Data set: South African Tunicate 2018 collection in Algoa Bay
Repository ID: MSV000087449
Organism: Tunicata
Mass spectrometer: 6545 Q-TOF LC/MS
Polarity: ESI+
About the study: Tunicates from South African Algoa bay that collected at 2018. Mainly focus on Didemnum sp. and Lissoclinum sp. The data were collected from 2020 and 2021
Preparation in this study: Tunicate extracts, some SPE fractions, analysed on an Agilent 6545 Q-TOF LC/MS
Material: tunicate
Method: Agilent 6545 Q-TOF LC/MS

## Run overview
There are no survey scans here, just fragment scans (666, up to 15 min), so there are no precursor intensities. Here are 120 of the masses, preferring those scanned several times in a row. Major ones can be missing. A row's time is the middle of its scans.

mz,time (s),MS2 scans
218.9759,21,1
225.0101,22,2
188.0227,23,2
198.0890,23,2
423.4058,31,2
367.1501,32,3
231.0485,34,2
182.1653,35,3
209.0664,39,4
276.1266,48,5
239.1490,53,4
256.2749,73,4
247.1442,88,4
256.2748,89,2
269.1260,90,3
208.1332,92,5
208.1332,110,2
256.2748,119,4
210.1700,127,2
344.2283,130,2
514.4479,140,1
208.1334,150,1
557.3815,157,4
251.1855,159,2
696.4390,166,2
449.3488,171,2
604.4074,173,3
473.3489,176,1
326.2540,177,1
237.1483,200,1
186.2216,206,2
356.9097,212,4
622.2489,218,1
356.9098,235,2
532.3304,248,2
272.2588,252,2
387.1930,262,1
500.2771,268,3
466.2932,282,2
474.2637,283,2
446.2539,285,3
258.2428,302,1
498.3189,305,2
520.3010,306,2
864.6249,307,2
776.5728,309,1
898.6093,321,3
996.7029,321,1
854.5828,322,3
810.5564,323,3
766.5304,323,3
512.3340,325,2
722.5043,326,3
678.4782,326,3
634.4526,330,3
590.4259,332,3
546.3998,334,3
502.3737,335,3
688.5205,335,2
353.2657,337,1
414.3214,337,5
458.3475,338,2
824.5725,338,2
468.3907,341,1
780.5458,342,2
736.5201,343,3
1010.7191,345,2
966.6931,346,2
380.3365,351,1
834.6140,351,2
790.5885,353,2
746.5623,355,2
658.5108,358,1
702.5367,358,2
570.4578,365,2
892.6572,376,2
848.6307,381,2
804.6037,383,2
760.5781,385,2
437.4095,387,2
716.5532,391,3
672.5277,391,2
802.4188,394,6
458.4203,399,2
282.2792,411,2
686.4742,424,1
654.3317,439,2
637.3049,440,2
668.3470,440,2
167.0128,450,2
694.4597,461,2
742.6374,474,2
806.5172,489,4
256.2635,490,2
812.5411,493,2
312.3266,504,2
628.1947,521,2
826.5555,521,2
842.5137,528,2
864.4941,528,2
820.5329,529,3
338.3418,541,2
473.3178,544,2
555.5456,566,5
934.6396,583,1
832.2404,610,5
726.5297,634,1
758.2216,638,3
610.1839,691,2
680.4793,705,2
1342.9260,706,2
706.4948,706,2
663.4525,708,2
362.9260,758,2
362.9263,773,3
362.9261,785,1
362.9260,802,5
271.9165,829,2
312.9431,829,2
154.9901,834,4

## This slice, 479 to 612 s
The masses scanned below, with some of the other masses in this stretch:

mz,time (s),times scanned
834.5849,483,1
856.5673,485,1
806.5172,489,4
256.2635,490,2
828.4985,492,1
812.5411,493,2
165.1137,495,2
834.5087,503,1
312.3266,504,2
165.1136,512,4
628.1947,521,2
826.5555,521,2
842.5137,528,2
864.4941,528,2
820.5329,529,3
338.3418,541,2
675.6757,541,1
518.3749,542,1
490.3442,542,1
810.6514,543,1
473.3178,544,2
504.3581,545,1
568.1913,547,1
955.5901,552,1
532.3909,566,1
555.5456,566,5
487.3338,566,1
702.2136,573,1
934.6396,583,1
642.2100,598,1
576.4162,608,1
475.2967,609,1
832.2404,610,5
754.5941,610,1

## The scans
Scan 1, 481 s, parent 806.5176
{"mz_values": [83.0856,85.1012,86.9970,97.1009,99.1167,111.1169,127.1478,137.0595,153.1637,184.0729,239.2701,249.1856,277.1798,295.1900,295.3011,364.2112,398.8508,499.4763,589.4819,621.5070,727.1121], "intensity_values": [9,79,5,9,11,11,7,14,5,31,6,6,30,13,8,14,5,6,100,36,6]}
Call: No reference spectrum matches. Formula: undetermined. By mass alone: 127.1478 C9H19+, 111.1169 C8H15+, 99.1167 C7H15+, 97.1009 C7H13+, 85.1012 C6H13+, 83.0856 C6H11+.

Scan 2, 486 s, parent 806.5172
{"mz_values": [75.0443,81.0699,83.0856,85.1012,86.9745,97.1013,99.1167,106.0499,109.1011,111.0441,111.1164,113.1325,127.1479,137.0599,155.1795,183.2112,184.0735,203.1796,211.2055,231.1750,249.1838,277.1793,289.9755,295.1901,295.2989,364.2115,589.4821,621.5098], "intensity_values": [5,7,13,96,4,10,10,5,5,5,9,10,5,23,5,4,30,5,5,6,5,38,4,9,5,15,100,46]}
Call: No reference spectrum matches. Formula: undetermined. By mass alone: 155.1795 C11H23+, 127.1479 C9H19+, 113.1325 C8H17+, 111.1164 C8H15+, 106.0499 C3H8NO3+, 99.1167 C7H15+, 97.1013 C7H13+, 85.1012 C6H13+, 83.0856 C6H11+, 81.0699 C6H9+, 75.0443 C3H7O2+.

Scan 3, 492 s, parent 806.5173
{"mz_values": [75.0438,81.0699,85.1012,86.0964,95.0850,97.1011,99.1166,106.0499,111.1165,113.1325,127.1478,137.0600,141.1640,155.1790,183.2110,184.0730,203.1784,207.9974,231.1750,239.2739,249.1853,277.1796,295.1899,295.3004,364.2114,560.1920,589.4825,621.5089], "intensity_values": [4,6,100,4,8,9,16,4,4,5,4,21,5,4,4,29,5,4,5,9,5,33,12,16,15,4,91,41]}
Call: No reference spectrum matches. Formula: undetermined. By mass alone: 141.1640 C10H21+, 99.1166 C7H15+, 97.1011 C7H13+, 95.0850 C7H11+, 85.1012 C6H13+, 81.0699 C6H9+.

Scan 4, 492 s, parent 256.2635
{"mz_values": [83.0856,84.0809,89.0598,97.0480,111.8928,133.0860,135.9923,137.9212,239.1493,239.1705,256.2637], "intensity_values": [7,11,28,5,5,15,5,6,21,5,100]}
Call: Tentative composition C16H34NO+. The call may need more than this one scan.

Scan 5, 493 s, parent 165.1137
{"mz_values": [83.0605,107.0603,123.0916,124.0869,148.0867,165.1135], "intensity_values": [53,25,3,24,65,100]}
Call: Composition C8H13N4+; not identified further. Estimated probability 1.00.
Assigned peaks:
- 165.1135 = C8H13N4+ (precursor)
- 148.0867 = C8H10N3+ (loss of NH3)
- 124.0869 = C6H10N3+ (loss of C2H3N)
- 123.0916 = C7H11N2+ (loss of CH2N2)
- 107.0603 = C6H7N2+ (loss of C2H6N2)
- 83.0605 = C4H7N2+ (loss of C4H6N2)

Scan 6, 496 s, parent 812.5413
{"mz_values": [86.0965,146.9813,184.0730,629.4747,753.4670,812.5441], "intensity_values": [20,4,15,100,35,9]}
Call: Tentative composition C44H79NO10P+. A better scan would help confirm this. Estimated probability 0.81.
Assigned peaks:
- 812.5441 = C44H79NO10P+ (precursor)
- 753.4670 = C41H70O10P+ (loss of C3H9N)
- 184.0730 = C5H15NO4P+
- 86.0965 = C5H12N+

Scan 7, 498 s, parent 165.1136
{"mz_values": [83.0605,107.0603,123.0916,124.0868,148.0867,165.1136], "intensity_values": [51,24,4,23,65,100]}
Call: Composition C8H13N4+; not identified further. Estimated probability 1.00.
Assigned peaks:
- 165.1136 = C8H13N4+ (precursor)
- 148.0867 = C8H10N3+ (loss of NH3)
- 124.0868 = C6H10N3+ (loss of C2H3N)
- 123.0916 = C7H11N2+ (loss of CH2N2)
- 107.0603 = C6H7N2+ (loss of C2H6N2)
- 83.0605 = C4H7N2+ (loss of C4H6N2)

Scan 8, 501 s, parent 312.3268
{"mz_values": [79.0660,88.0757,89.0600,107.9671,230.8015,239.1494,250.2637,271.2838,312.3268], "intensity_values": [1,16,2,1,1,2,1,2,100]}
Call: Tentative composition C20H42NO+. Estimated probability 0.87.
Assigned peaks:
- 312.3268 = C20H42NO+ (precursor)
- 88.0757 = C4H10NO+
Candidates for C20H41NO [M+H]+, with the chance of each:
- 14% 4-hexadecylmorpholine, CCCCCCCCCCCCCCCCN1CCOCC1
- 86% something else

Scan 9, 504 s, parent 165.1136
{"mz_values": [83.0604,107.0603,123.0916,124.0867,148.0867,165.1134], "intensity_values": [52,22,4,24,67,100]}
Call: Composition C8H13N4+; not identified further. Estimated probability 1.00.
Assigned peaks:
- 165.1134 = C8H13N4+ (precursor)
- 148.0867 = C8H10N3+ (loss of NH3)
- 124.0867 = C6H10N3+ (loss of C2H3N)
- 123.0916 = C7H11N2+ (loss of CH2N2)
- 107.0603 = C6H7N2+ (loss of C2H6N2)
- 83.0604 = C4H7N2+ (loss of C4H6N2)

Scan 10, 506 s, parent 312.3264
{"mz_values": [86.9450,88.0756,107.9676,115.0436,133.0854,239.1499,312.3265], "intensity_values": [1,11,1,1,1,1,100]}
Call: Composition C20H42NO+; not identified further. Estimated probability 0.91.
Assigned peaks:
- 312.3265 = C20H42NO+ (precursor)
- 88.0756 = C4H10NO+
Candidates for C20H41NO [M+H]+, with the chance of each:
- 14% 4-hexadecylmorpholine, CCCCCCCCCCCCCCCCN1CCOCC1
- 86% something else

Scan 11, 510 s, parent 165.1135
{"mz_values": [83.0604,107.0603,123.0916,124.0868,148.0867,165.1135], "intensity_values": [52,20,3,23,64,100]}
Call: Composition C8H13N4+; not identified further. Estimated probability 1.00.
Assigned peaks:
- 165.1135 = C8H13N4+ (precursor)
- 148.0867 = C8H10N3+ (loss of NH3)
- 124.0868 = C6H10N3+ (loss of C2H3N)
- 123.0916 = C7H11N2+ (loss of CH2N2)
- 107.0603 = C6H7N2+ (loss of C2H6N2)
- 83.0604 = C4H7N2+ (loss of C4H6N2)

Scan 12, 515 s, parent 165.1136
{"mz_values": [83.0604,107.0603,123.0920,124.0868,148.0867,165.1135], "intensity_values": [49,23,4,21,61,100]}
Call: Composition C8H13N4+; not identified further. Estimated probability 1.00.
Assigned peaks:
- 165.1135 = C8H13N4+ (precursor)
- 148.0867 = C8H10N3+ (loss of NH3)
- 124.0868 = C6H10N3+ (loss of C2H3N)
- 123.0920 = C7H11N2+ (loss of CH2N2)
- 107.0603 = C6H7N2+ (loss of C2H6N2)
- 83.0604 = C4H7N2+ (loss of C4H6N2)

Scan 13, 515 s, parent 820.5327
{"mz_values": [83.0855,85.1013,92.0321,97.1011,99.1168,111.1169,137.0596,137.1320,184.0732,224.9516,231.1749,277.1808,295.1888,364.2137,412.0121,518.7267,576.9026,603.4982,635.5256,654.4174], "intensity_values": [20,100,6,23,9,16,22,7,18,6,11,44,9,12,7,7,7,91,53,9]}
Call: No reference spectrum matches. Formula: undetermined. By mass alone: 137.1320 C10H17+, 111.1169 C8H15+, 99.1168 C7H15+, 97.1011 C7H13+, 85.1013 C6H13+, 83.0855 C6H11+.

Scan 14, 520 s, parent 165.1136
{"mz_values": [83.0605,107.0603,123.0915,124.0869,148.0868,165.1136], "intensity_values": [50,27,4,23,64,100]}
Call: Composition C8H13N4+; not identified further. Estimated probability 1.00.
Assigned peaks:
- 165.1136 = C8H13N4+ (precursor)
- 148.0868 = C8H10N3+ (loss of NH3)
- 124.0869 = C6H10N3+ (loss of C2H3N)
- 123.0915 = C7H11N2+ (loss of CH2N2)
- 107.0603 = C6H7N2+ (loss of C2H6N2)
- 83.0605 = C4H7N2+ (loss of C4H6N2)

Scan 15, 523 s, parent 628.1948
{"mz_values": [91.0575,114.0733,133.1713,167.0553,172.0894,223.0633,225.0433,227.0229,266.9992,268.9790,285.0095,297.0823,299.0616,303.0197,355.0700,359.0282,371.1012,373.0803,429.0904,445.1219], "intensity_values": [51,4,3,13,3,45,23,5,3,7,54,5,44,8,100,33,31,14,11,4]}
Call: Reads as siloxane background ion. Estimated probability 0.95.

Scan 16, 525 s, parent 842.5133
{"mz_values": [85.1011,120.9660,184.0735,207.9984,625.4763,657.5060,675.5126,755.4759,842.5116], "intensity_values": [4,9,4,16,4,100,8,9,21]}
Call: Likely formula C42H78NO12P ([M+Na]+, ion C42H78NNaO12P+). Estimated probability 0.78. Likely class: Glycerophospholipids.
Assigned peaks:
- 842.5116 = C42H78NNaO12P+ (precursor)
- 207.9984 = C3H8NNaO6P+

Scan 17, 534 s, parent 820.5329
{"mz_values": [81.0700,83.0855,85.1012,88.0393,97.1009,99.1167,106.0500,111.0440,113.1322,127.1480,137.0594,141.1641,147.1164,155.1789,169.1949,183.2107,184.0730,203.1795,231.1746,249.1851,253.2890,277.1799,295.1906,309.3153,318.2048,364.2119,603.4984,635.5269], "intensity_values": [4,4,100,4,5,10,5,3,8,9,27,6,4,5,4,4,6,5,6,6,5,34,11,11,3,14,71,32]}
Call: Comes out with scan 16, and together they fit one molecule, C42H78NO12P, as [M+Na]+ there and [M+H]+ here. Likely the lipid PS 36:2;O2 (C42H78NO12P, [M+H]+). Another ion of the same compound would help confirm this. Estimated probability 0.73.
Assigned peaks:
- 635.5269 = C39H71O6+
- 603.4984 = C38H67O5+
- 364.2119 = C20H30NO5+
- 309.3153 = C21H41O+
- 295.1906 = C17H27O4+
- 277.1799 = C17H25O3+
- 253.2890 = C18H37+
- 249.1851 = C16H25O2+
- 231.1746 = C16H23O+
- 203.1795 = C15H23+
- 184.0730 = C5H15NO4P+
- 183.2107 = C13H27+
- 155.1789 = C11H23+
- 141.1641 = C10H21+
- 137.0594 = C8H9O2+
- 127.1480 = C9H19+
- 113.1322 = C8H17+
- 106.0500 = C3H8NO3+
- 99.1167 = C7H15+
- 97.1009 = C7H13+
- 85.1012 = C6H13+
- 83.0855 = C6H11+

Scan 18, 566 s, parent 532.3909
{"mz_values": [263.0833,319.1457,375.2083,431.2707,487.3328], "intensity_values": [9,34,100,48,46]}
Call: Composition C32H55NO3P+; not identified further. Estimated probability 0.98. Likely class: Benzene and substituted derivatives.
Assigned peaks:
- 487.3328 = C30H48O3P+ (loss of C2H7N)
- 431.2707 = C26H40O3P+
- 375.2083 = C22H32O3P+
- 319.1457 = C18H24O3P+
- 263.0833 = C14H16O3P+

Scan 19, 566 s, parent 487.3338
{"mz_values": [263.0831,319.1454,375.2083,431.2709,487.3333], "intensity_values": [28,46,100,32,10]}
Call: Likely formula C30H47O3P ([M+H]+, ion C30H48O3P+). Estimated probability 0.98. Likely class: Benzene and substituted derivatives.
Assigned peaks:
- 487.3333 = C30H48O3P+ (precursor)
- 431.2709 = C26H40O3P+ (loss of C4H8)
- 375.2083 = C22H32O3P+
- 319.1454 = C18H24O3P+
- 263.0831 = C14H16O3P+
Candidates for C30H47O3P [M+H]+, with the chance of each:
- 8% CCP(=O)(Oc1ccc(C(C)(C)C)cc1C(C)(C)C)Oc1ccc(C(C)(C)C)cc1C(C)(C)C (in silico)
- 6% bis(2,4-ditert-butyl-6-methylphenyl) hydrogen phosphite, Cc1cc(C(C)(C)C)cc(C(C)(C)C)c1OP(O)Oc1c(C)cc(C(C)(C)C)cc1C(C)(C)C
- 4% bis(2,4-ditert-butylphenyl) ethyl phosphite, CCOP(Oc1ccc(C(C)(C)C)cc1C(C)(C)C)Oc1ccc(C(C)(C)C)cc1C(C)(C)C
- 4% bis(2,6-ditert-butyl-4-methylphenyl) hydrogen phosphite, Cc1cc(C(C)(C)C)c(OP(O)Oc2c(C(C)(C)C)cc(C)cc2C(C)(C)C)c(C(C)(C)C)c1
- 78% something else

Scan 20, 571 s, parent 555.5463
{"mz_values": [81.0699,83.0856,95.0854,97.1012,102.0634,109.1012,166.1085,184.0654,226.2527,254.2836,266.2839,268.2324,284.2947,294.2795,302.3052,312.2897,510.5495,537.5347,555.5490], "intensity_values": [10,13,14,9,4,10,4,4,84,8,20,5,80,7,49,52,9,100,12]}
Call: Likely formula C34H70N2O3 ([M+H]+, ion C34H71N2O3+). Estimated probability 0.94. Likely class: Sphingolipids.
Assigned peaks:
- 555.5490 = C34H71N2O3+ (precursor)
- 537.5347 = C34H69N2O2+ (loss of H2O)
- 312.2897 = C19H38NO2+
- 302.3052 = C18H40NO2+
- 294.2795 = C19H36NO+
- 284.2947 = C18H38NO+
- 266.2839 = C18H36N+
- 254.2836 = C17H36N+
- 226.2527 = C15H32N+
- 109.1012 = C8H13+
- 97.1012 = C7H13+
- 95.0854 = C7H11+
- 83.0856 = C6H11+
- 81.0699 = C6H9+

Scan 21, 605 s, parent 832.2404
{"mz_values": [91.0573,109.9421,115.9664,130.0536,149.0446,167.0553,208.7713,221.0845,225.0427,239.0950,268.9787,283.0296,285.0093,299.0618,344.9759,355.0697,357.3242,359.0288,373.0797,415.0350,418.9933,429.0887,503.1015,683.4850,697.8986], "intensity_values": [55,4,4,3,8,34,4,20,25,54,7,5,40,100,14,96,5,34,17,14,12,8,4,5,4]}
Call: Reads as siloxane background ion. Estimated probability 0.95.

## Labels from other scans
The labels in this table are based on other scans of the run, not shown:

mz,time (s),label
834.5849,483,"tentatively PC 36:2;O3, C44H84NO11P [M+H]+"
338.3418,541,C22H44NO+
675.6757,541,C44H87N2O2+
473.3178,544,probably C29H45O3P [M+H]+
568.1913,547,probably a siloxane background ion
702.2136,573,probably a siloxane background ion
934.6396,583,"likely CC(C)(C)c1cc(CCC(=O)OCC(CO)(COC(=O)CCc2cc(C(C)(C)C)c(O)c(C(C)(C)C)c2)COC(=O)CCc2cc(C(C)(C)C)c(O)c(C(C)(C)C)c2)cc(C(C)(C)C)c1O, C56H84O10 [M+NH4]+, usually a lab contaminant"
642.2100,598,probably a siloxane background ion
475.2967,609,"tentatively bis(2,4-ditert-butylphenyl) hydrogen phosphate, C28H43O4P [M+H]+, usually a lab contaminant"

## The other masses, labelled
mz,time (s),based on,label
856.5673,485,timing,probably [M+Na]+ of the molecule that gives 834.5849 (tentatively PC 36:2;O3)
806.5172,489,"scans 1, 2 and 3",unlabelled
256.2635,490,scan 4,tentatively C16H34NO+
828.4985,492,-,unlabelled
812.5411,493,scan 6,tentatively C44H79NO10P+
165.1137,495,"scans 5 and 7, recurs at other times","C8H13N4+ (perhaps background, or a peak's tail)"
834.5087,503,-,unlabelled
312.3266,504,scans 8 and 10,tentatively C20H42NO+
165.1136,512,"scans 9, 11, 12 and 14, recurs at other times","C8H13N4+ (perhaps background, or a peak's tail)"
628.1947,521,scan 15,probably a siloxane background ion
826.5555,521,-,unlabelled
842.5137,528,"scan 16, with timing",probably [M+Na]+ of the molecule that gives 820.5329 (likely PS 36:2;O2)
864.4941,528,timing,probably [M+2Na-H]+ of the molecule that gives 820.5329 (likely PS 36:2;O2)
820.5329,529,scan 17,"likely PS 36:2;O2, C42H78NO12P [M+H]+"
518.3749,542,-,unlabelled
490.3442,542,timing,probably [M+NH4]+ of the molecule that gives 473.3178 (C29H45O3P)
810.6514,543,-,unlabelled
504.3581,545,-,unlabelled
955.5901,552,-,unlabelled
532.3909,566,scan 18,C32H55NO3P+
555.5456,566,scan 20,probably C34H70N2O3 [M+H]+
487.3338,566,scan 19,probably C30H47O3P [M+H]+
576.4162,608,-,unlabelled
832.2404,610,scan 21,probably a siloxane background ion
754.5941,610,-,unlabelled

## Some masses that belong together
- At 483 s, 2 masses probably come from one molecule, tentatively PC 36:2;O3 (C44H84NO11P): 834.5849 [M+H]+ and 856.5673 [M+Na]+.
- At 529 s, 3 masses probably come from one molecule, likely PS 36:2;O2 (C42H78NO12P): 820.5329 [M+H]+, 842.5137 [M+Na]+ and 864.4941 [M+2Na-H]+.
- At 544 s, 2 masses probably come from one molecule, C29H45O3P: 473.3178 [M+H]+ and 490.3442 [M+NH4]+.